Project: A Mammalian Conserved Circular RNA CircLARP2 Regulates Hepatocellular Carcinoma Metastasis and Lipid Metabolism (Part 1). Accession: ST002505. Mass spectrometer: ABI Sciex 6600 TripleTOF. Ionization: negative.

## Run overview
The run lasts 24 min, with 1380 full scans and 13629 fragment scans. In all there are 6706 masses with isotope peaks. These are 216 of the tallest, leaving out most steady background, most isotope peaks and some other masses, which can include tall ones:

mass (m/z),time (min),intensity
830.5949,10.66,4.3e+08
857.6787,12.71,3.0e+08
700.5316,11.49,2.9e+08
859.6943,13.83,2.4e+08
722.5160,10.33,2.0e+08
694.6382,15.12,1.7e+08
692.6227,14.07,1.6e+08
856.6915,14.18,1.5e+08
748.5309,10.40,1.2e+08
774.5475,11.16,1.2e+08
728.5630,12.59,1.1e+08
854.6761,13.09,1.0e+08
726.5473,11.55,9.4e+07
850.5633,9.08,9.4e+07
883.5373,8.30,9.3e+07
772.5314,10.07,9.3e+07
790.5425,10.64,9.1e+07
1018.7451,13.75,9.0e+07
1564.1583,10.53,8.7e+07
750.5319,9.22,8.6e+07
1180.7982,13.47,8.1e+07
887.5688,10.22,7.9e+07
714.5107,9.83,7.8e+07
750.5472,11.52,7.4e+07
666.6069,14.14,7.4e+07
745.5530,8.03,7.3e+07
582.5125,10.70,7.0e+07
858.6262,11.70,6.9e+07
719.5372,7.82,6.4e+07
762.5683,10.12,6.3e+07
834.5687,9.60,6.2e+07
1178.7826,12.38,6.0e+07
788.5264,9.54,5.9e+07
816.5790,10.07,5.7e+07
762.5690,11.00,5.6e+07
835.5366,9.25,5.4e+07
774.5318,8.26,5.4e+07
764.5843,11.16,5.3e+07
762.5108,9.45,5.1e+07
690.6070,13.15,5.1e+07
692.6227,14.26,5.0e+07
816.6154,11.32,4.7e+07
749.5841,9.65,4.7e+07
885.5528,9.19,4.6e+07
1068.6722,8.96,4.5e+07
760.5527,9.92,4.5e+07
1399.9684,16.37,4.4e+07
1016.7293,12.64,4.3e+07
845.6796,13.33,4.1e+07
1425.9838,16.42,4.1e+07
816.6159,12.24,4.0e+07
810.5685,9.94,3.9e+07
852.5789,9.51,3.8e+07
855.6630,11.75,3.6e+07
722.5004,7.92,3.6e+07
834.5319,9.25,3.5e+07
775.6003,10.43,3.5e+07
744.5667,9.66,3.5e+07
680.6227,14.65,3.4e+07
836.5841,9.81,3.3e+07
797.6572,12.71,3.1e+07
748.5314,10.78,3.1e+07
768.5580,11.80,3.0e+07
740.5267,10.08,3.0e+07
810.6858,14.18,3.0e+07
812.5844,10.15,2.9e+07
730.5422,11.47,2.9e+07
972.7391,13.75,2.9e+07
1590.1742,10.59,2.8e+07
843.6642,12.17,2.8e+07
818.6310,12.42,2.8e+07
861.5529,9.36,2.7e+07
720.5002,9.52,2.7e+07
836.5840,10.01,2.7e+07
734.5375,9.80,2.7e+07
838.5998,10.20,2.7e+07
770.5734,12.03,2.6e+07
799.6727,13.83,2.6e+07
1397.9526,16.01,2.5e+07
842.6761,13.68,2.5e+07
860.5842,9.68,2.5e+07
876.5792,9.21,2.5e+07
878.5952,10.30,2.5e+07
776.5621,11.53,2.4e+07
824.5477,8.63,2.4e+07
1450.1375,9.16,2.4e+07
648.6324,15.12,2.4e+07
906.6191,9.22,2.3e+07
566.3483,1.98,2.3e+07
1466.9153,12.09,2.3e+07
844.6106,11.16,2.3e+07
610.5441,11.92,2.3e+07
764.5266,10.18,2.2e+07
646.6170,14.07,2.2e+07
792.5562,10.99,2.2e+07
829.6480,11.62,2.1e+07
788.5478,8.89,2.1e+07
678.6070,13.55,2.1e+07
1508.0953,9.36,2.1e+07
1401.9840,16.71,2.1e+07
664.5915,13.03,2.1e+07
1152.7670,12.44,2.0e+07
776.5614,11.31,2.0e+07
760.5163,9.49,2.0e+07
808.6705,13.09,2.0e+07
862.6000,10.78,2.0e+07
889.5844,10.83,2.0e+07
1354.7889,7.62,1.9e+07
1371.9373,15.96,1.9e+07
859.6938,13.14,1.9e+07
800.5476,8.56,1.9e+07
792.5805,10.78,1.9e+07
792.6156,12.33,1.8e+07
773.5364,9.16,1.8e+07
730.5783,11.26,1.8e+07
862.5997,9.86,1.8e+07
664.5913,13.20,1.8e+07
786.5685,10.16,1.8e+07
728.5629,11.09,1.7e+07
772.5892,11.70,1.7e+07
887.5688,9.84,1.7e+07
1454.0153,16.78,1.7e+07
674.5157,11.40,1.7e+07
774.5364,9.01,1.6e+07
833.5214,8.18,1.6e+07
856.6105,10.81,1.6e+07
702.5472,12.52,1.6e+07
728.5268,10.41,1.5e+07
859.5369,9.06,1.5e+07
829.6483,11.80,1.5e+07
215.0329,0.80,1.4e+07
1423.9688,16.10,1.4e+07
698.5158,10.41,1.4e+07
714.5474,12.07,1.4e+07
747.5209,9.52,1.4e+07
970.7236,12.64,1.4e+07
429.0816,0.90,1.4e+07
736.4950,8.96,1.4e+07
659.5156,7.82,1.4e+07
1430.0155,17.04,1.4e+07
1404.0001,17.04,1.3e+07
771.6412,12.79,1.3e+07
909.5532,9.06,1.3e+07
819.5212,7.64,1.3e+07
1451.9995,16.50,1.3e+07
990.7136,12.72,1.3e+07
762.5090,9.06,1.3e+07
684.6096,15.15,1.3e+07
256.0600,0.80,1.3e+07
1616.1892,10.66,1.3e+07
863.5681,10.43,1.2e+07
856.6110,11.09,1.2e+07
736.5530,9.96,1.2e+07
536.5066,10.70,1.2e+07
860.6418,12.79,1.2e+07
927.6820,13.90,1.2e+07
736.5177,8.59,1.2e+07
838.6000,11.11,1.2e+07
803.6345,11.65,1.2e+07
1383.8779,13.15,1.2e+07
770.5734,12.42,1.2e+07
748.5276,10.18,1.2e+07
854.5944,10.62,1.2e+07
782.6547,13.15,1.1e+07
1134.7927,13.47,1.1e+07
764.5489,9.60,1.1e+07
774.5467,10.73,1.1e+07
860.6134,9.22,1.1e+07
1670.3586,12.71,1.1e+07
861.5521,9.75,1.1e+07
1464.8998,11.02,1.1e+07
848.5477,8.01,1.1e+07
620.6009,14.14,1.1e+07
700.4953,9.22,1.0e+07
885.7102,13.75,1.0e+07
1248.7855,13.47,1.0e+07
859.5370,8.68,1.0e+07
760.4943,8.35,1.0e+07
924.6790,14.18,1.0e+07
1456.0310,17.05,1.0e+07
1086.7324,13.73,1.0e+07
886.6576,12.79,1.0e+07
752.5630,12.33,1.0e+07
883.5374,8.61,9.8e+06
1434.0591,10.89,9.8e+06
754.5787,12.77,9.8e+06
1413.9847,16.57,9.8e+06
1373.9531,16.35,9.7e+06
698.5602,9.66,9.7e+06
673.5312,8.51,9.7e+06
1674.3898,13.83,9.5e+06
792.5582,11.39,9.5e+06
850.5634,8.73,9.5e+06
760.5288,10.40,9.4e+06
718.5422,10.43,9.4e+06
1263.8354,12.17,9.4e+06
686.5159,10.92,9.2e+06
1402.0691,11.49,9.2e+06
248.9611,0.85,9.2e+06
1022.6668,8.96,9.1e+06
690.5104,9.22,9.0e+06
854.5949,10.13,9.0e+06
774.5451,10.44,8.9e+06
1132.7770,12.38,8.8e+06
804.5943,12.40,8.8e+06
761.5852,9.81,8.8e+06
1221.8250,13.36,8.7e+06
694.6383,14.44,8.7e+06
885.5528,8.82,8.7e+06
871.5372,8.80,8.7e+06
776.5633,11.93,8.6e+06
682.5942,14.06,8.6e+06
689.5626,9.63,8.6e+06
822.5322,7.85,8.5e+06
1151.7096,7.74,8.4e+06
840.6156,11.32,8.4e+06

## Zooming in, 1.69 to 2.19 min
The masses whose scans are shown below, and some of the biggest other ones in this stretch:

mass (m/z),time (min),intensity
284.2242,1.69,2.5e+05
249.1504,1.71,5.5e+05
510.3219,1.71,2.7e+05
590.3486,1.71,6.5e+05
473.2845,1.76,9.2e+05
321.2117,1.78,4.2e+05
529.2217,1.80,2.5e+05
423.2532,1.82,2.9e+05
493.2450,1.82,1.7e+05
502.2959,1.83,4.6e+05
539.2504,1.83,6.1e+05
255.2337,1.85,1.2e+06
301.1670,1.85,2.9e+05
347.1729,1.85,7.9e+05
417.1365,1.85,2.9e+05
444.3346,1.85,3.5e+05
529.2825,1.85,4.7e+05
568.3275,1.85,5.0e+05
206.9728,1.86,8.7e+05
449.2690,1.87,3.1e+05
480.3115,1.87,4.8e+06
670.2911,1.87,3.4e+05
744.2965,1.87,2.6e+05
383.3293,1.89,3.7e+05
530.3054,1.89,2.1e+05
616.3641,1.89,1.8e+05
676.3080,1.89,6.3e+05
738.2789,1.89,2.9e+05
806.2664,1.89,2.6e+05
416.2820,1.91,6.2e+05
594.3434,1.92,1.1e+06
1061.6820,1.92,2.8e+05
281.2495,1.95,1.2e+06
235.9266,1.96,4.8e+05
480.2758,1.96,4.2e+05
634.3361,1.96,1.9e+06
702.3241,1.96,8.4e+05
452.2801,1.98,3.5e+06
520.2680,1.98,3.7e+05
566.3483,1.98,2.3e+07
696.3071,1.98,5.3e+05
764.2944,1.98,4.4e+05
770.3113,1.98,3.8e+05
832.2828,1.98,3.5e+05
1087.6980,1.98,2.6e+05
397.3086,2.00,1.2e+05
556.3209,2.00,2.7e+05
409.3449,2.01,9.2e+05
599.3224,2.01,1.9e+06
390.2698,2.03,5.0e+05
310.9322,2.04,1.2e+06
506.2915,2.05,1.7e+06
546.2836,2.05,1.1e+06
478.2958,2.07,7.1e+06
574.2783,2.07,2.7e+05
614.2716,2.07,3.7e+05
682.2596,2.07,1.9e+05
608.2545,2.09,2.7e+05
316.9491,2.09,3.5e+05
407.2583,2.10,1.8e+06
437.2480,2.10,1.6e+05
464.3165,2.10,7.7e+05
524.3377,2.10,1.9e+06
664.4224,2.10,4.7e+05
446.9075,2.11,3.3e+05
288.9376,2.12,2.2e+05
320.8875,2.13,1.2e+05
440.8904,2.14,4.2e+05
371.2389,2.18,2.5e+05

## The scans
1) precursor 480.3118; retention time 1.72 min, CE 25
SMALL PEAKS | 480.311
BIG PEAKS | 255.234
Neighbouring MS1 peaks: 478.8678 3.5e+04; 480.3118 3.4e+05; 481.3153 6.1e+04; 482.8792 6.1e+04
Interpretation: Ion C23H47NO7P-, likely [M-H]- of C23H48NO7P; structure open.
Annotated peaks:
  m/z 255.234 C16H31O2-
  m/z 480.311 C23H47NO7P- precursor

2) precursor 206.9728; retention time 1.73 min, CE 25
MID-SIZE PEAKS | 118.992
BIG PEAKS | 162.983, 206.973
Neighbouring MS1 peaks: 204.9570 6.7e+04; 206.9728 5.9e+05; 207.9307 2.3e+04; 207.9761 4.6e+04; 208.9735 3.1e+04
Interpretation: Best ion formula, uncertain: C4F5O4-.
Chance of each structure for C4HF5O4 [M-H]-:
  0.06 2,2,3,3-tetrafluoro-4-fluorooxy-4-oxobutanoic acid, O=C(O)C(F)(F)C(F)(F)C(=O)OF
  0.05 O=C(O)OC(=O)C(F)(F)C(F)(F)F (in silico)
  0.89 not listed
Annotated peaks:
  m/z 118.992 C2F5- loss of C2O4
  m/z 162.983 C3F5O2- loss of CO2
  m/z 206.973 C4F5O4- precursor

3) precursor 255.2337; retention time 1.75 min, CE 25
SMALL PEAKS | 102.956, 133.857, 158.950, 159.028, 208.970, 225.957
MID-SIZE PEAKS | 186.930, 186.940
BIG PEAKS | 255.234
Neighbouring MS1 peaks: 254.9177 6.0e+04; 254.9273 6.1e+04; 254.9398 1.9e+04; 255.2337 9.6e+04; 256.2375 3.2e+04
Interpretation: Elutes with scan 1, which has this ion among its fragments, so it may be a piece broken off in the ion source. Without that clue: Likely inorganic or metal-containing ion. The spectrum may be mixed.

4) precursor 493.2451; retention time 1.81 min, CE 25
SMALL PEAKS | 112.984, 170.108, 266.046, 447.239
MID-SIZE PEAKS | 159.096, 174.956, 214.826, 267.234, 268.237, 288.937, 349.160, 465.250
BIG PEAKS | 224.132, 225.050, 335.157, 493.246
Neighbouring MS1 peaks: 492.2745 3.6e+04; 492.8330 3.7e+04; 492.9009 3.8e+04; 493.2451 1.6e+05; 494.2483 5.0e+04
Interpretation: Losses from the precursor: CO to 465.250, CH2O2 to 447.239.

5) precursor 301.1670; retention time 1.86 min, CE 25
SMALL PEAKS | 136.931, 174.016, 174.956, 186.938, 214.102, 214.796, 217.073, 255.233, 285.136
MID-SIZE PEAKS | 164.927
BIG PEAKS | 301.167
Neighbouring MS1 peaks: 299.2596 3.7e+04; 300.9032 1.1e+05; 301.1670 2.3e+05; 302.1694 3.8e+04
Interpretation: Best ion formula, uncertain: C15H25O6-. This ion alone may not settle the call.

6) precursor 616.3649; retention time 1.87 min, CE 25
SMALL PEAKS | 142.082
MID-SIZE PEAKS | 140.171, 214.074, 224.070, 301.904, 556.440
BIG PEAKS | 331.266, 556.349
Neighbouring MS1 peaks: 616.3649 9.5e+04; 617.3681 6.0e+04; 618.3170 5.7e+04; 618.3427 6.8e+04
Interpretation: Probably LPC 22:4, C30H54NO7P, as [M+HCOO]-.

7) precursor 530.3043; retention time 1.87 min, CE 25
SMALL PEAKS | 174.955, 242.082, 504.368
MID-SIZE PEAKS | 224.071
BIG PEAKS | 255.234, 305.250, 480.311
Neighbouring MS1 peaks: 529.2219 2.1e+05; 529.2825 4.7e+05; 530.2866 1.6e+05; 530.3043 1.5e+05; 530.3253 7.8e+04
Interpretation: Probably LPC 16:0, C24H50NO7P, as [M+Cl]-. The spectrum may be mixed.
Annotated peaks:
  m/z 255.234 C16H31O2-

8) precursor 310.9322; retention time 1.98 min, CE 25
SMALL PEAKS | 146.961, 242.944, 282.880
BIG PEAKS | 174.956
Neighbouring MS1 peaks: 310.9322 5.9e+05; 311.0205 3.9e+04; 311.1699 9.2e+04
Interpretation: Likely inorganic or metal-containing ion.

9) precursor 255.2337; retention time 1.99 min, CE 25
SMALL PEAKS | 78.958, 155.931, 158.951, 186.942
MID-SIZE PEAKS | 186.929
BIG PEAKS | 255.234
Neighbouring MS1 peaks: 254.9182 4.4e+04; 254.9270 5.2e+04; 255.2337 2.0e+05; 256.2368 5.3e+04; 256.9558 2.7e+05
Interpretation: This mass peaks at the same time as that of scan 1, which has this ion among its fragments, so it may be a piece formed before the scan. From this scan alone: Composition C16H31O2-; not identified further. May be an in-source fragment.

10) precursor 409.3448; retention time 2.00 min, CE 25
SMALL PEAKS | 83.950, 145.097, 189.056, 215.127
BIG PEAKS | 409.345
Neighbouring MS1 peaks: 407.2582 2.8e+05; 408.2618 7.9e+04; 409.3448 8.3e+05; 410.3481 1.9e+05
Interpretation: Best ion formula, uncertain: C24H45N2O3-. A better scan would help confirm this.

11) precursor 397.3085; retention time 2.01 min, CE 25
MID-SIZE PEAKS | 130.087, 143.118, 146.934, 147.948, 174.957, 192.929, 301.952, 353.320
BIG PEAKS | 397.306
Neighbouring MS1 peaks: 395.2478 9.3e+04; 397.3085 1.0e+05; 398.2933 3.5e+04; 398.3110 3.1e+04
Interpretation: Best ion formula, uncertain: C22H41N2O4-.

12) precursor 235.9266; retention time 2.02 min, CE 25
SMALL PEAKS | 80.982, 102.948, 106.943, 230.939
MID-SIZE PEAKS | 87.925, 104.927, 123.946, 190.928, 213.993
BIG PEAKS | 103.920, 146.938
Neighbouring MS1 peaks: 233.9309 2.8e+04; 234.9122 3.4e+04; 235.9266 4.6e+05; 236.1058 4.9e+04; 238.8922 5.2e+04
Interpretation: Likely inorganic or metal-containing ion.

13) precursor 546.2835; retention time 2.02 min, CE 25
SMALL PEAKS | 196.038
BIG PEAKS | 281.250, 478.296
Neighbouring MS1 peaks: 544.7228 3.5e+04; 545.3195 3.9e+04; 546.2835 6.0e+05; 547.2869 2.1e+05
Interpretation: Probably LPE 18:1, C23H46NO7P, as [M-H+HCOONa]-. This ion alone may not settle the call.
Annotated peaks:
  m/z 281.250 C18H33O2-
  m/z 478.296 C23H45NO7P- loss of CHNaO2

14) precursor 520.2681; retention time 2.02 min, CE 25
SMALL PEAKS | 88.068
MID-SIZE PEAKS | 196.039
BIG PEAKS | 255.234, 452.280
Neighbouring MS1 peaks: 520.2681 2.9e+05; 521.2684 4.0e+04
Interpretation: Tentatively the lipid LPE 16:0 (C21H44NO7P, [M-H+HCOONa]-). This ion alone may not settle the call.
Annotated peaks:
  m/z 255.234 C16H31O2-
  m/z 452.280 C21H43NO7P- loss of CHNaO2

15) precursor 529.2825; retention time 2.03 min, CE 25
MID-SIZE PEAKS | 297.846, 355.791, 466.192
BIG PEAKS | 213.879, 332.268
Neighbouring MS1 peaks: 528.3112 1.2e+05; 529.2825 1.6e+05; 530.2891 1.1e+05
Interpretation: Best ion formula, uncertain: C30H41O8-. Much of the strong signal is not assigned to this ion.

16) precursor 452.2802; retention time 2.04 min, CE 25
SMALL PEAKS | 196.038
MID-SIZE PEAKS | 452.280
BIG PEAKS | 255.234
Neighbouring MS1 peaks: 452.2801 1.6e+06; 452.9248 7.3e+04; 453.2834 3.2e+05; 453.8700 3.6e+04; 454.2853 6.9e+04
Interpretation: Appears at about the same time as scan 14, and together they fit one molecule, C21H44NO7P, as [M-H+HCOONa]- there and [M-H]- here. Probably LPE 16:0, C21H44NO7P, as [M-H]-.
Annotated peaks:
  m/z 196.038 C5H11NO5P-
  m/z 255.234 C16H31O2-
  m/z 452.280 C21H43NO7P- precursor

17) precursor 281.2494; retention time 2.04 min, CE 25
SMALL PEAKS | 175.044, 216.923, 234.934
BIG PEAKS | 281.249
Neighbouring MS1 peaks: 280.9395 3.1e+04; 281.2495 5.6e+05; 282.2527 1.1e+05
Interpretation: Composition C18H33O2-; not identified further.

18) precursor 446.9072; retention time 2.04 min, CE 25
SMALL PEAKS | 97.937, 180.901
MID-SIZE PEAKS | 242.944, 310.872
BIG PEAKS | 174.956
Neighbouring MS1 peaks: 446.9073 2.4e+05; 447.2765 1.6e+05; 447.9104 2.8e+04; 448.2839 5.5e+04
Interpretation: Likely inorganic or metal-containing ion.

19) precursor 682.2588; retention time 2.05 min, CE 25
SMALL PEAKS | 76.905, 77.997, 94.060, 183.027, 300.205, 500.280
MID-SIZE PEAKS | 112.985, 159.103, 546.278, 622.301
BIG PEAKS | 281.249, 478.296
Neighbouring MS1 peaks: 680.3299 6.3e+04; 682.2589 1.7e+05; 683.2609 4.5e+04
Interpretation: No annotation.

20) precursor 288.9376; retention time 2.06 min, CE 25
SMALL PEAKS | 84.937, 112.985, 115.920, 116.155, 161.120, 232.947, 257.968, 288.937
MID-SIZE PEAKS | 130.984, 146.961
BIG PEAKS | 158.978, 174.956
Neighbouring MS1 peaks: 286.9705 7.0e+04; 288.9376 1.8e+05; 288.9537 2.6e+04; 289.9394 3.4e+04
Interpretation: Likely inorganic or metal-containing ion.

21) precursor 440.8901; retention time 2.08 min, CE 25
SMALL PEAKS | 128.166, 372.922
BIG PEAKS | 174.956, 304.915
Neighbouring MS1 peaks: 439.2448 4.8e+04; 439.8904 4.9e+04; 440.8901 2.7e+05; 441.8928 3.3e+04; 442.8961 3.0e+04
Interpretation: Likely inorganic or metal-containing ion.

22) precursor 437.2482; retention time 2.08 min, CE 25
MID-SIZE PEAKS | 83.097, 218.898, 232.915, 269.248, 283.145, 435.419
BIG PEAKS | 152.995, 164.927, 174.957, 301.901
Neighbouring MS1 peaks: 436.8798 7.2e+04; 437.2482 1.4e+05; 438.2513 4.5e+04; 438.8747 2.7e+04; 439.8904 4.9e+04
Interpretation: Best ion formula, uncertain: C21H38N2NaO4S-. This ion alone may not settle the call. Much of the strong signal is not assigned to this ion.

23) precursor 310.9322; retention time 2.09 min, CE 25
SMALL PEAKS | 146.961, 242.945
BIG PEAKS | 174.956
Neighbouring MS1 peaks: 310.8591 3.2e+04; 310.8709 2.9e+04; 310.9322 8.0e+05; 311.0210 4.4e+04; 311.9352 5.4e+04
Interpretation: Likely inorganic or metal-containing ion.

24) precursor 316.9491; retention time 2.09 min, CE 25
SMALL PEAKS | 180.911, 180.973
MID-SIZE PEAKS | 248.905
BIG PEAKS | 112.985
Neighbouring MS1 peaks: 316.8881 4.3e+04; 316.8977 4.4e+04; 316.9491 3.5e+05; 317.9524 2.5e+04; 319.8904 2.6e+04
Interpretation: Likely inorganic or metal-containing ion.

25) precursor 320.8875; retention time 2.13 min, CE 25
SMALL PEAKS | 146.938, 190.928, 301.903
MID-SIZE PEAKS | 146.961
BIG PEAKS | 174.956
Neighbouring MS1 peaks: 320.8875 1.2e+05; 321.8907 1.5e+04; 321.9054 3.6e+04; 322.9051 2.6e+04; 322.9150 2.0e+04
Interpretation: Likely inorganic or metal-containing ion.

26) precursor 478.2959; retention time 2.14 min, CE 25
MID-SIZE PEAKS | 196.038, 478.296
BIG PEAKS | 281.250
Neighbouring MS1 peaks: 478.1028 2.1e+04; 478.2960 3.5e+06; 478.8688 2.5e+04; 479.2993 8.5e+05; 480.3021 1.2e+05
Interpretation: Elutes with scan 13, and the two masses fit one molecule, C23H46NO7P, as [M-H+HCOONa]- there and [M-H]- here. Lipid: LPE 18:1 (C23H46NO7P, [M-H]-). Double-bond position and branching are not determined.
Annotated peaks:
  m/z 196.038 C5H11NO5P-
  m/z 281.250 C18H33O2-
  m/z 478.296 C23H45NO7P- precursor

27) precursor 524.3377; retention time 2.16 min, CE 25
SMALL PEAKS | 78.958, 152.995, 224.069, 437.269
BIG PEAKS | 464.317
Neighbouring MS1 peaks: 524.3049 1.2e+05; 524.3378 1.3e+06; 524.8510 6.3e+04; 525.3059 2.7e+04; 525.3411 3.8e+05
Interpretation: Ion C25H51NO8P-, likely [M+HCOO]- of C24H50NO6P; structure open. Likely class: Glycerophospholipids.
Annotated peaks:
  m/z 152.995 C3H6O5P-
  m/z 224.069 C7H15NO5P-
  m/z 437.269 C21H42O7P- loss of C4H9NO
  m/z 464.317 C23H47NO6P- loss of C2H4O2

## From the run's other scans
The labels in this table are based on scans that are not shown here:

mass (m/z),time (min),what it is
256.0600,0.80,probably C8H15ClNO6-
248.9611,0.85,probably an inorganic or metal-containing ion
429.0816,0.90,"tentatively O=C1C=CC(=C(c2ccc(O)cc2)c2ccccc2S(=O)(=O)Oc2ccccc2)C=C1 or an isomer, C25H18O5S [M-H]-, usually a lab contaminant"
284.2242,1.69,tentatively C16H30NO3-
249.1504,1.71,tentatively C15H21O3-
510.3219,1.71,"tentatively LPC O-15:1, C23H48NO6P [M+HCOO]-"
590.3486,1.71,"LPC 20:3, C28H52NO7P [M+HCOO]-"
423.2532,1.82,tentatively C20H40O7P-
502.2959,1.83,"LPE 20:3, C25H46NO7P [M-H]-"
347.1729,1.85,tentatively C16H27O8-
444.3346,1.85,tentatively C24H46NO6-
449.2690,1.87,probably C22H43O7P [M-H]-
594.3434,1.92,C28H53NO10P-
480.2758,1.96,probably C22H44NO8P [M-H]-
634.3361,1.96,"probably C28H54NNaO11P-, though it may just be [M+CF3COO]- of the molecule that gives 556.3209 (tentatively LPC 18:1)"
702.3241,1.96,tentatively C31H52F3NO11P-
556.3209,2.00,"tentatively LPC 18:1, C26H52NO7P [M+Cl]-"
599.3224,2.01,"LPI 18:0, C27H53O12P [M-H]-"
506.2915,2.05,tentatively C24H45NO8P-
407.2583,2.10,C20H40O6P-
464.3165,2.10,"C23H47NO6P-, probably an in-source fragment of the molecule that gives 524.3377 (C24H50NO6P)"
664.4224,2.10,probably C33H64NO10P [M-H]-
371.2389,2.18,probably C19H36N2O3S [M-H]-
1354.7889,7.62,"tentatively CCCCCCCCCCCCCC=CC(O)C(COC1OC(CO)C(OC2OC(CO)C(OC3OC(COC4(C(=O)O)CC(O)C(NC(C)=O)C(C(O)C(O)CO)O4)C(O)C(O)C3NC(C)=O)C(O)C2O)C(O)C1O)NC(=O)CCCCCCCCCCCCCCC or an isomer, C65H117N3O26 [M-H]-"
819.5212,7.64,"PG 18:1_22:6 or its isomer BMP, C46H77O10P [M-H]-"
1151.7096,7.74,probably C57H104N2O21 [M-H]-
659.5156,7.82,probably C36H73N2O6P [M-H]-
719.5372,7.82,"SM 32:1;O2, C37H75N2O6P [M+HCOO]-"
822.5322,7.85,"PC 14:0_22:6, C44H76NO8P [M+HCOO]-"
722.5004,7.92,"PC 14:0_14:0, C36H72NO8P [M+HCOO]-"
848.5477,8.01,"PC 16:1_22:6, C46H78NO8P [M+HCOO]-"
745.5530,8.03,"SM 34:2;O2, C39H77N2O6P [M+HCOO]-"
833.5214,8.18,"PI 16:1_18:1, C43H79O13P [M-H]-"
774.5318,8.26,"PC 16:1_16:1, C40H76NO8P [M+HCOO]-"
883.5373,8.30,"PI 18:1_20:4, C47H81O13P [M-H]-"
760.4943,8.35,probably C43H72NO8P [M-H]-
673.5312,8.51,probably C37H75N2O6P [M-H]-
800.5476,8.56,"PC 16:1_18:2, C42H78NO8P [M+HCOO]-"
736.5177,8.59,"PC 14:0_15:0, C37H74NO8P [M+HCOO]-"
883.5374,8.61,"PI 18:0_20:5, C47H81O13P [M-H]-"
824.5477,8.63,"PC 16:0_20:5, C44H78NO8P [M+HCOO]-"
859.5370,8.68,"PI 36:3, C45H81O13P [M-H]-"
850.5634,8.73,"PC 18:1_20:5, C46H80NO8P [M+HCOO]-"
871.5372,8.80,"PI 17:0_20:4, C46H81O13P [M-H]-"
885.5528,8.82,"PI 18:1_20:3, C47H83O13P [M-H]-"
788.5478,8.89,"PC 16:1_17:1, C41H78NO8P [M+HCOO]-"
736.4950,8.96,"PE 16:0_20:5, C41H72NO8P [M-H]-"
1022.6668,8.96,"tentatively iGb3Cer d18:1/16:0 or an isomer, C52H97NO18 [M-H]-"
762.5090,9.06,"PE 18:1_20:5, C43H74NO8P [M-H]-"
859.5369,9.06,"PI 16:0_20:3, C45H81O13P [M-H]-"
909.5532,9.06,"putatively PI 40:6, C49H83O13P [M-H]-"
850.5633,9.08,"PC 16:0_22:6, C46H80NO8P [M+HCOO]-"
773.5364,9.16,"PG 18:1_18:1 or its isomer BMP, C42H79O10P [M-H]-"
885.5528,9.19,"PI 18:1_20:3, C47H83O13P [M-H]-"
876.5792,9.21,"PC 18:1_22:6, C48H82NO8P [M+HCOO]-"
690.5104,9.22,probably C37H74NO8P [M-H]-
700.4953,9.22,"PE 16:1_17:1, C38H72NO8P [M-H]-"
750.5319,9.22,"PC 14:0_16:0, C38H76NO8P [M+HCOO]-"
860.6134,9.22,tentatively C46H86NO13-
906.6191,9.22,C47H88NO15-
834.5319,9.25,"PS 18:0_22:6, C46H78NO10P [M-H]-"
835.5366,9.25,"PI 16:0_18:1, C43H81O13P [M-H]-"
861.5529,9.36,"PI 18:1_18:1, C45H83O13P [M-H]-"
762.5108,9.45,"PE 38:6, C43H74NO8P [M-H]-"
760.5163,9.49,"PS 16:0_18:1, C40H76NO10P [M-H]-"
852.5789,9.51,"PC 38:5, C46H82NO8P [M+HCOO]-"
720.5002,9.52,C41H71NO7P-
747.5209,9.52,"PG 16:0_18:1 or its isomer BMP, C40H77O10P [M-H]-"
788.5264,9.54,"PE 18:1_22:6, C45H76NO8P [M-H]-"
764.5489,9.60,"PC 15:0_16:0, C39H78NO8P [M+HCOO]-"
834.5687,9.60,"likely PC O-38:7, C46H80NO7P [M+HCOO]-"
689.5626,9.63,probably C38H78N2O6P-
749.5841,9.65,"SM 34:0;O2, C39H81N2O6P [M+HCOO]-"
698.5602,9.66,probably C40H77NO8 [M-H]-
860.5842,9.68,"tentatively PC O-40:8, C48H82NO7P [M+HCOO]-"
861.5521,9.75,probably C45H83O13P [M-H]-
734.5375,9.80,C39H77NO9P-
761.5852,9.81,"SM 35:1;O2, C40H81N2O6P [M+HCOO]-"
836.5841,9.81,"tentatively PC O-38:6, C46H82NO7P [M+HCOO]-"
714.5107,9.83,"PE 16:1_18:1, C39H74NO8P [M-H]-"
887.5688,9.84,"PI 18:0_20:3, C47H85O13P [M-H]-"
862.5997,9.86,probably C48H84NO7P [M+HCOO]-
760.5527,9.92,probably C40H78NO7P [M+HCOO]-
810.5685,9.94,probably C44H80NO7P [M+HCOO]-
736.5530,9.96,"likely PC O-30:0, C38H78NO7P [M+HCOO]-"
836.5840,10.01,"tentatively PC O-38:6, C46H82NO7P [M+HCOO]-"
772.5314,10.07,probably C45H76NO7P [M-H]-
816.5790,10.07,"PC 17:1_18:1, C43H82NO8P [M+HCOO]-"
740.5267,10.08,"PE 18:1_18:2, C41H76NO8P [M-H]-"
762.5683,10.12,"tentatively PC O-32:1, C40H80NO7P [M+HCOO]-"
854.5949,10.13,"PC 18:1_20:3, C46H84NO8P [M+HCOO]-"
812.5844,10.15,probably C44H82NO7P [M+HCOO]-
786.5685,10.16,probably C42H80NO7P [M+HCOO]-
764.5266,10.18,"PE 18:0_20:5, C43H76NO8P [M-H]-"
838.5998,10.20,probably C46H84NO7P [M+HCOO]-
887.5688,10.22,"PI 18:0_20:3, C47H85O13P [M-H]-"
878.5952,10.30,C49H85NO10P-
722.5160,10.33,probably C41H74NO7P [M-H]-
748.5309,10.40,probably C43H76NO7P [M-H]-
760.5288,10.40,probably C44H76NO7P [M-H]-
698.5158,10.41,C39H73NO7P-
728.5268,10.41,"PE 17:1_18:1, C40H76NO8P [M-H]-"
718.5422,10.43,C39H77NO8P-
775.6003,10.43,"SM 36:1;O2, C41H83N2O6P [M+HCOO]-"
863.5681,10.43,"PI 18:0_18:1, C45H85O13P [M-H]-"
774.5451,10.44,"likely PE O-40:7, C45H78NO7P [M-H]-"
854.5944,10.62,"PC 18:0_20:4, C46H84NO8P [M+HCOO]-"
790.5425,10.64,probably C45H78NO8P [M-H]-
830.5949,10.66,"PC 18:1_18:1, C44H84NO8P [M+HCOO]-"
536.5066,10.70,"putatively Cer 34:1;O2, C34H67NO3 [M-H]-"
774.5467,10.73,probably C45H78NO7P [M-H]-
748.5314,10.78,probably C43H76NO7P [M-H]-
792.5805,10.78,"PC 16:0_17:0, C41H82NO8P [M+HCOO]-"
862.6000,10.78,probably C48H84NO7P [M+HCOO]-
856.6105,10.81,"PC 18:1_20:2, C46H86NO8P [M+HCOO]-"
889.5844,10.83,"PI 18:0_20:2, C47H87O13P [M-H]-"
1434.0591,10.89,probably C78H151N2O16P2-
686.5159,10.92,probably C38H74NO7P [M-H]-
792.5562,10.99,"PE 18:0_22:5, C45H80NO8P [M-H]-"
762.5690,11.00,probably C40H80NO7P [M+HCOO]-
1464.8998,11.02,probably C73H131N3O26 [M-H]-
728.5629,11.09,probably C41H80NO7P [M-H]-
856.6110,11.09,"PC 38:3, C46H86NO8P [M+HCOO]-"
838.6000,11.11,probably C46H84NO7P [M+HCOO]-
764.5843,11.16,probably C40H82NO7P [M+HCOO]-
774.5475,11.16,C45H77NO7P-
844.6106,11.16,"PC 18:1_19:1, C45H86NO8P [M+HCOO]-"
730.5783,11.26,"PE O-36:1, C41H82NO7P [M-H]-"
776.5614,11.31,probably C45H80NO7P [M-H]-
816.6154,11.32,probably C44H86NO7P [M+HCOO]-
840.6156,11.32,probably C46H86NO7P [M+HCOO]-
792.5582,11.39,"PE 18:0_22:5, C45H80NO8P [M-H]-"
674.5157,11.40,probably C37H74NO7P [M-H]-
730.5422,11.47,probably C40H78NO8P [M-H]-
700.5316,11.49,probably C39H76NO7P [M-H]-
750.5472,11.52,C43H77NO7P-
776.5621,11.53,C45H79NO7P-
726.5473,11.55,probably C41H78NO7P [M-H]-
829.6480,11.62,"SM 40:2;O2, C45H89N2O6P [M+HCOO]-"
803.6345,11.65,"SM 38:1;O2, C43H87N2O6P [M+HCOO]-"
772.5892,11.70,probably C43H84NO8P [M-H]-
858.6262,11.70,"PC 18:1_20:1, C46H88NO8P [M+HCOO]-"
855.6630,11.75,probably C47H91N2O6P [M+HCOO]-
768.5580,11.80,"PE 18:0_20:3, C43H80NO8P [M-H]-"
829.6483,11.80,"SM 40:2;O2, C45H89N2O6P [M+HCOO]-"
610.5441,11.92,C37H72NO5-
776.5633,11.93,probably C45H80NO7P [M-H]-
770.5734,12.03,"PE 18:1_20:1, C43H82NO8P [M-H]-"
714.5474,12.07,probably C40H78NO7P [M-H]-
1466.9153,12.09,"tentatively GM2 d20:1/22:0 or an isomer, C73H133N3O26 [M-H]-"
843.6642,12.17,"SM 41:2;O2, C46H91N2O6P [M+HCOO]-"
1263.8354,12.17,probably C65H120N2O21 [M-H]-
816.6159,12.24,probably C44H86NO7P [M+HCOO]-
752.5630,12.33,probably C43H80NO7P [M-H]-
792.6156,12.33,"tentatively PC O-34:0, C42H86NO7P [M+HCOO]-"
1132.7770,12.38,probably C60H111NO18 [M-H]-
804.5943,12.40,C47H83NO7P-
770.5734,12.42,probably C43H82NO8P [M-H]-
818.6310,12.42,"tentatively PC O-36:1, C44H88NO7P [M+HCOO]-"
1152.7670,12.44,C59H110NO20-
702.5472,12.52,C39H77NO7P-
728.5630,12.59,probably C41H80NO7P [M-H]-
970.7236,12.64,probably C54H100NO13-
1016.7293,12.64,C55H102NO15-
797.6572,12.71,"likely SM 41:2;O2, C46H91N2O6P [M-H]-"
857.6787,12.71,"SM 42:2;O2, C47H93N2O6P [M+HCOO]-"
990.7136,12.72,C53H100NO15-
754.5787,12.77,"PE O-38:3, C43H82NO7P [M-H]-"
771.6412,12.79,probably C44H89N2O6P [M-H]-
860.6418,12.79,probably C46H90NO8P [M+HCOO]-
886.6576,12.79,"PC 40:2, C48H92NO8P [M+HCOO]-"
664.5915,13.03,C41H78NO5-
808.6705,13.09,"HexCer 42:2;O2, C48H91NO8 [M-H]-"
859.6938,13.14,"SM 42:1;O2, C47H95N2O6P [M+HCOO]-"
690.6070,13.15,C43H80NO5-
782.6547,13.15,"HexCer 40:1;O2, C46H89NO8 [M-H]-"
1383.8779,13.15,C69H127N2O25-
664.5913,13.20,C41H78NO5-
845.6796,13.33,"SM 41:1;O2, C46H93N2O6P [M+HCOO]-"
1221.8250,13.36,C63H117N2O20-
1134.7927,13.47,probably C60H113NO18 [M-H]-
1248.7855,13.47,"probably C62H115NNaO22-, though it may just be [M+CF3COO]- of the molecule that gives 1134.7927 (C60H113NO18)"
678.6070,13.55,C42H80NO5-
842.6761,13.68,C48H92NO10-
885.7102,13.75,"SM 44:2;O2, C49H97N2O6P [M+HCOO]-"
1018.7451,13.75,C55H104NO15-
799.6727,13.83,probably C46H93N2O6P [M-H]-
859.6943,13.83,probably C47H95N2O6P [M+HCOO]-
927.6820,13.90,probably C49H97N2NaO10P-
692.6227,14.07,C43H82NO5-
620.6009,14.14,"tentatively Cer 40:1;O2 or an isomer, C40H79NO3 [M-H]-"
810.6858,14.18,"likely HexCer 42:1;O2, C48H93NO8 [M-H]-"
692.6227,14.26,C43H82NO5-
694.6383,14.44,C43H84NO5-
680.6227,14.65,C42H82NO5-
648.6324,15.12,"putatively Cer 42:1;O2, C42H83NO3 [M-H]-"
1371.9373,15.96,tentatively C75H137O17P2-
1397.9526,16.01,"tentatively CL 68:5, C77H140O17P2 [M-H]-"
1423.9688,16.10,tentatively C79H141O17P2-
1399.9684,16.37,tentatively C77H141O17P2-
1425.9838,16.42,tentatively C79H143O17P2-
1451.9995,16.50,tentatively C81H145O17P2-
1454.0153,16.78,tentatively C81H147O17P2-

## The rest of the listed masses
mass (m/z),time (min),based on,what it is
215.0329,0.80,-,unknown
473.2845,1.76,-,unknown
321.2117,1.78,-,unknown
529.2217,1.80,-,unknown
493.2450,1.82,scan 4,unknown
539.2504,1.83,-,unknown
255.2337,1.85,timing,probably an in-source fragment of the molecule that gives 480.3115 (C23H48NO7P)
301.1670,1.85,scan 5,tentatively C15H25O6-
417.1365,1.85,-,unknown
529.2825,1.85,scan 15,tentatively C30H41O8- (the spectrum may be mixed)
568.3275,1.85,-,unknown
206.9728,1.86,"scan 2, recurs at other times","tentatively C4F5O4- (perhaps background, or a peak's tail)"
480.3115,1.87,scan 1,probably C23H48NO7P [M-H]-
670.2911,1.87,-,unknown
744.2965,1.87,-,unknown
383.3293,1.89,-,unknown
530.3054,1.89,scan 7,"likely LPC 16:0, C24H50NO7P [M+Cl]- (the spectrum may be mixed)"
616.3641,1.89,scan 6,"likely LPC 22:4, C30H54NO7P [M+HCOO]-"
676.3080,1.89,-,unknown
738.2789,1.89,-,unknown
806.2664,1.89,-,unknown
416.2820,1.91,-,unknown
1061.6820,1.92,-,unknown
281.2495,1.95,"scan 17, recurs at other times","probably C18H33O2- (perhaps background, or a peak's tail)"
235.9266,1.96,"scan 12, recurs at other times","probably an inorganic or metal-containing ion (perhaps background, or a peak's tail)"
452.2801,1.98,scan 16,"likely LPE 16:0, C21H44NO7P [M-H]-"
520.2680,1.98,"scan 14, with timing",probably [M-H+HCOONa]- of the molecule that gives 452.2801 (likely LPE 16:0)
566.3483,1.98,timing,probably [M+HCOO]- of the molecule that gives 556.3209 (tentatively LPC 18:1)
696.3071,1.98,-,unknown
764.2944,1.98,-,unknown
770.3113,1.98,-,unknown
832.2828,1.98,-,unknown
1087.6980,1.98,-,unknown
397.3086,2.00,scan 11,tentatively C22H41N2O4-
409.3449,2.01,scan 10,tentatively C24H45N2O3-
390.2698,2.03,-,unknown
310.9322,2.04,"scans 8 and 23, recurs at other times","probably an inorganic or metal-containing ion (perhaps background, or a peak's tail)"
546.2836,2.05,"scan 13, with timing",probably [M-H+HCOONa]- of the molecule that gives 478.2958 (LPE 18:1)
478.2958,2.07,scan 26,"LPE 18:1, C23H46NO7P [M-H]-"
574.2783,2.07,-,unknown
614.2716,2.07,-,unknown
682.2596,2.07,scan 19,unknown
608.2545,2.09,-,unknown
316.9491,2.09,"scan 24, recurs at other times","probably an inorganic or metal-containing ion (perhaps background, or a peak's tail)"
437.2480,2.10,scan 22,tentatively C21H38N2NaO4S- (the spectrum may be mixed)
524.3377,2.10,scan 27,probably C24H50NO6P [M+HCOO]-
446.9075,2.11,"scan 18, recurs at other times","probably an inorganic or metal-containing ion (perhaps background, or a peak's tail)"
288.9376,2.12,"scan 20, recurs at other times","probably an inorganic or metal-containing ion (perhaps background, or a peak's tail)"
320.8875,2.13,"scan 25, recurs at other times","probably an inorganic or metal-containing ion (perhaps background, or a peak's tail)"
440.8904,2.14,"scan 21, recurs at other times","probably an inorganic or metal-containing ion (perhaps background, or a peak's tail)"
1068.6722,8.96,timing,probably [M+HCOO]- of the molecule that gives 1022.6668 (tentatively iGb3Cer d18:1/16:0 or an isomer)
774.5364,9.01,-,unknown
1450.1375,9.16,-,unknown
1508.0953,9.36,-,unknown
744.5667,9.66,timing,probably [M+HCOO]- of the molecule that gives 698.5602 (C40H77NO8)
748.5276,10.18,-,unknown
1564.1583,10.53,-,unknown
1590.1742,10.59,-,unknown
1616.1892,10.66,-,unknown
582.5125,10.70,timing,probably [M+HCOO]- of the molecule that gives 536.5066 (putatively Cer 34:1;O2)
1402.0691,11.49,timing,probably [2M-H]- of the molecule that gives 700.5316 (C39H76NO7P)
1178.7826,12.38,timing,probably [M+HCOO]- of the molecule that gives 1132.7770 (C60H111NO18)
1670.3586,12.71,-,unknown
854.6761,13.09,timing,probably [M+HCOO]- of the molecule that gives 808.6705 (HexCer 42:2;O2)
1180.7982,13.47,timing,probably [M+HCOO]- of the molecule that gives 1134.7927 (C60H113NO18)
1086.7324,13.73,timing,probably [M+HCOO+HCOONa]- of the molecule that gives 1018.7451 (C54H103NO13)
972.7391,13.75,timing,probably [M-H]- of the molecule that gives 1018.7451 (C54H103NO13)
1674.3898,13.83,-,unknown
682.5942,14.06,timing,probably [M+Cl]- of the molecule that gives 692.6227 (C42H81NO3)
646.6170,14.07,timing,probably [M-H]- of the molecule that gives 692.6227 (C42H81NO3)
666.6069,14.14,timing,probably [M+HCOO]- of the molecule that gives 620.6009 (tentatively Cer 40:1;O2 or an isomer)
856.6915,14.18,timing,probably [M+HCOO]- of the molecule that gives 810.6858 (likely HexCer 42:1;O2)
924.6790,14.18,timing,probably [M+CF3COO]- of the molecule that gives 810.6858 (likely HexCer 42:1;O2)
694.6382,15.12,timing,probably [M+HCOO]- of the molecule that gives 648.6324 (putatively Cer 42:1;O2)
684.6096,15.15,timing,probably [M+Cl]- of the molecule that gives 648.6324 (putatively Cer 42:1;O2)
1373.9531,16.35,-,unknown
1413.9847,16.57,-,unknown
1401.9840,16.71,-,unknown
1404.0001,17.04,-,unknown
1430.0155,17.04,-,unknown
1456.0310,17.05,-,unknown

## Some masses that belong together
- At 1.87 min, 2 masses probably come from one molecule, C23H48NO7P: 480.3115 [M-H]- and 255.2337 fragment.
- At 1.98 min, 2 masses probably come from one molecule, likely LPE 16:0 (C21H44NO7P): 452.2801 [M-H]- and 520.2680 [M-H+HCOONa]-.
- At 2.00 min, 2 masses probably come from one molecule, tentatively LPC 18:1 (C26H52NO7P): 556.3209 [M+Cl]- and 566.3483 [M+HCOO]-.
- At 2.07 min, 2 masses probably come from one molecule, LPE 18:1 (C23H46NO7P): 478.2958 [M-H]- and 546.2836 [M-H+HCOONa]-.
- At 2.10 min, 2 masses probably come from one molecule, C24H50NO6P: 524.3377 [M+HCOO]- and 464.3165 fragment.
- At 8.96 min, 2 masses probably come from one molecule, tentatively iGb3Cer d18:1/16:0 or an isomer (C52H97NO18): 1022.6668 [M-H]- and 1068.6722 [M+HCOO]-.
- At 9.66 min, 2 masses probably come from one molecule, C40H77NO8: 698.5602 [M-H]- and 744.5667 [M+HCOO]-.
- At 10.70 min, 2 masses probably come from one molecule, putatively Cer 34:1;O2 (C34H67NO3): 536.5066 [M-H]- and 582.5125 [M+HCOO]-.
- At 11.49 min, 2 masses probably come from one molecule, C39H76NO7P: 700.5316 [M-H]- and 1402.0691 [2M-H]-.
- At 12.38 min, 2 masses probably come from one molecule, C60H111NO18: 1132.7770 [M-H]- and 1178.7826 [M+HCOO]-.
- At 13.09 min, 2 masses probably come from one molecule, HexCer 42:2;O2 (C48H91NO8): 808.6705 [M-H]- and 854.6761 [M+HCOO]-.
- At 13.47 min, 2 masses probably come from one molecule, C60H113NO18: 1134.7927 [M-H]- and 1180.7982 [M+HCOO]-.
- At 13.75 min, 3 masses probably come from one molecule, C54H103NO13: 1018.7451 [M+HCOO]-, 972.7391 [M-H]- and 1086.7324 [M+HCOO+HCOONa]-.
- At 14.07 min, 3 masses probably come from one molecule, C42H81NO3: 692.6227 [M+HCOO]-, 646.6170 [M-H]- and 682.5942 [M+Cl]-.
- At 14.14 min, 2 masses probably come from one molecule, tentatively Cer 40:1;O2 or an isomer (C40H79NO3): 620.6009 [M-H]- and 666.6069 [M+HCOO]-.
- At 14.18 min, 3 masses probably come from one molecule, likely HexCer 42:1;O2 (C48H93NO8): 810.6858 [M-H]-, 856.6915 [M+HCOO]- and 924.6790 [M+CF3COO]-.
- At 15.12 min, 3 masses probably come from one molecule, putatively Cer 42:1;O2 (C42H83NO3): 648.6324 [M-H]-, 694.6382 [M+HCOO]- and 684.6096 [M+Cl]-.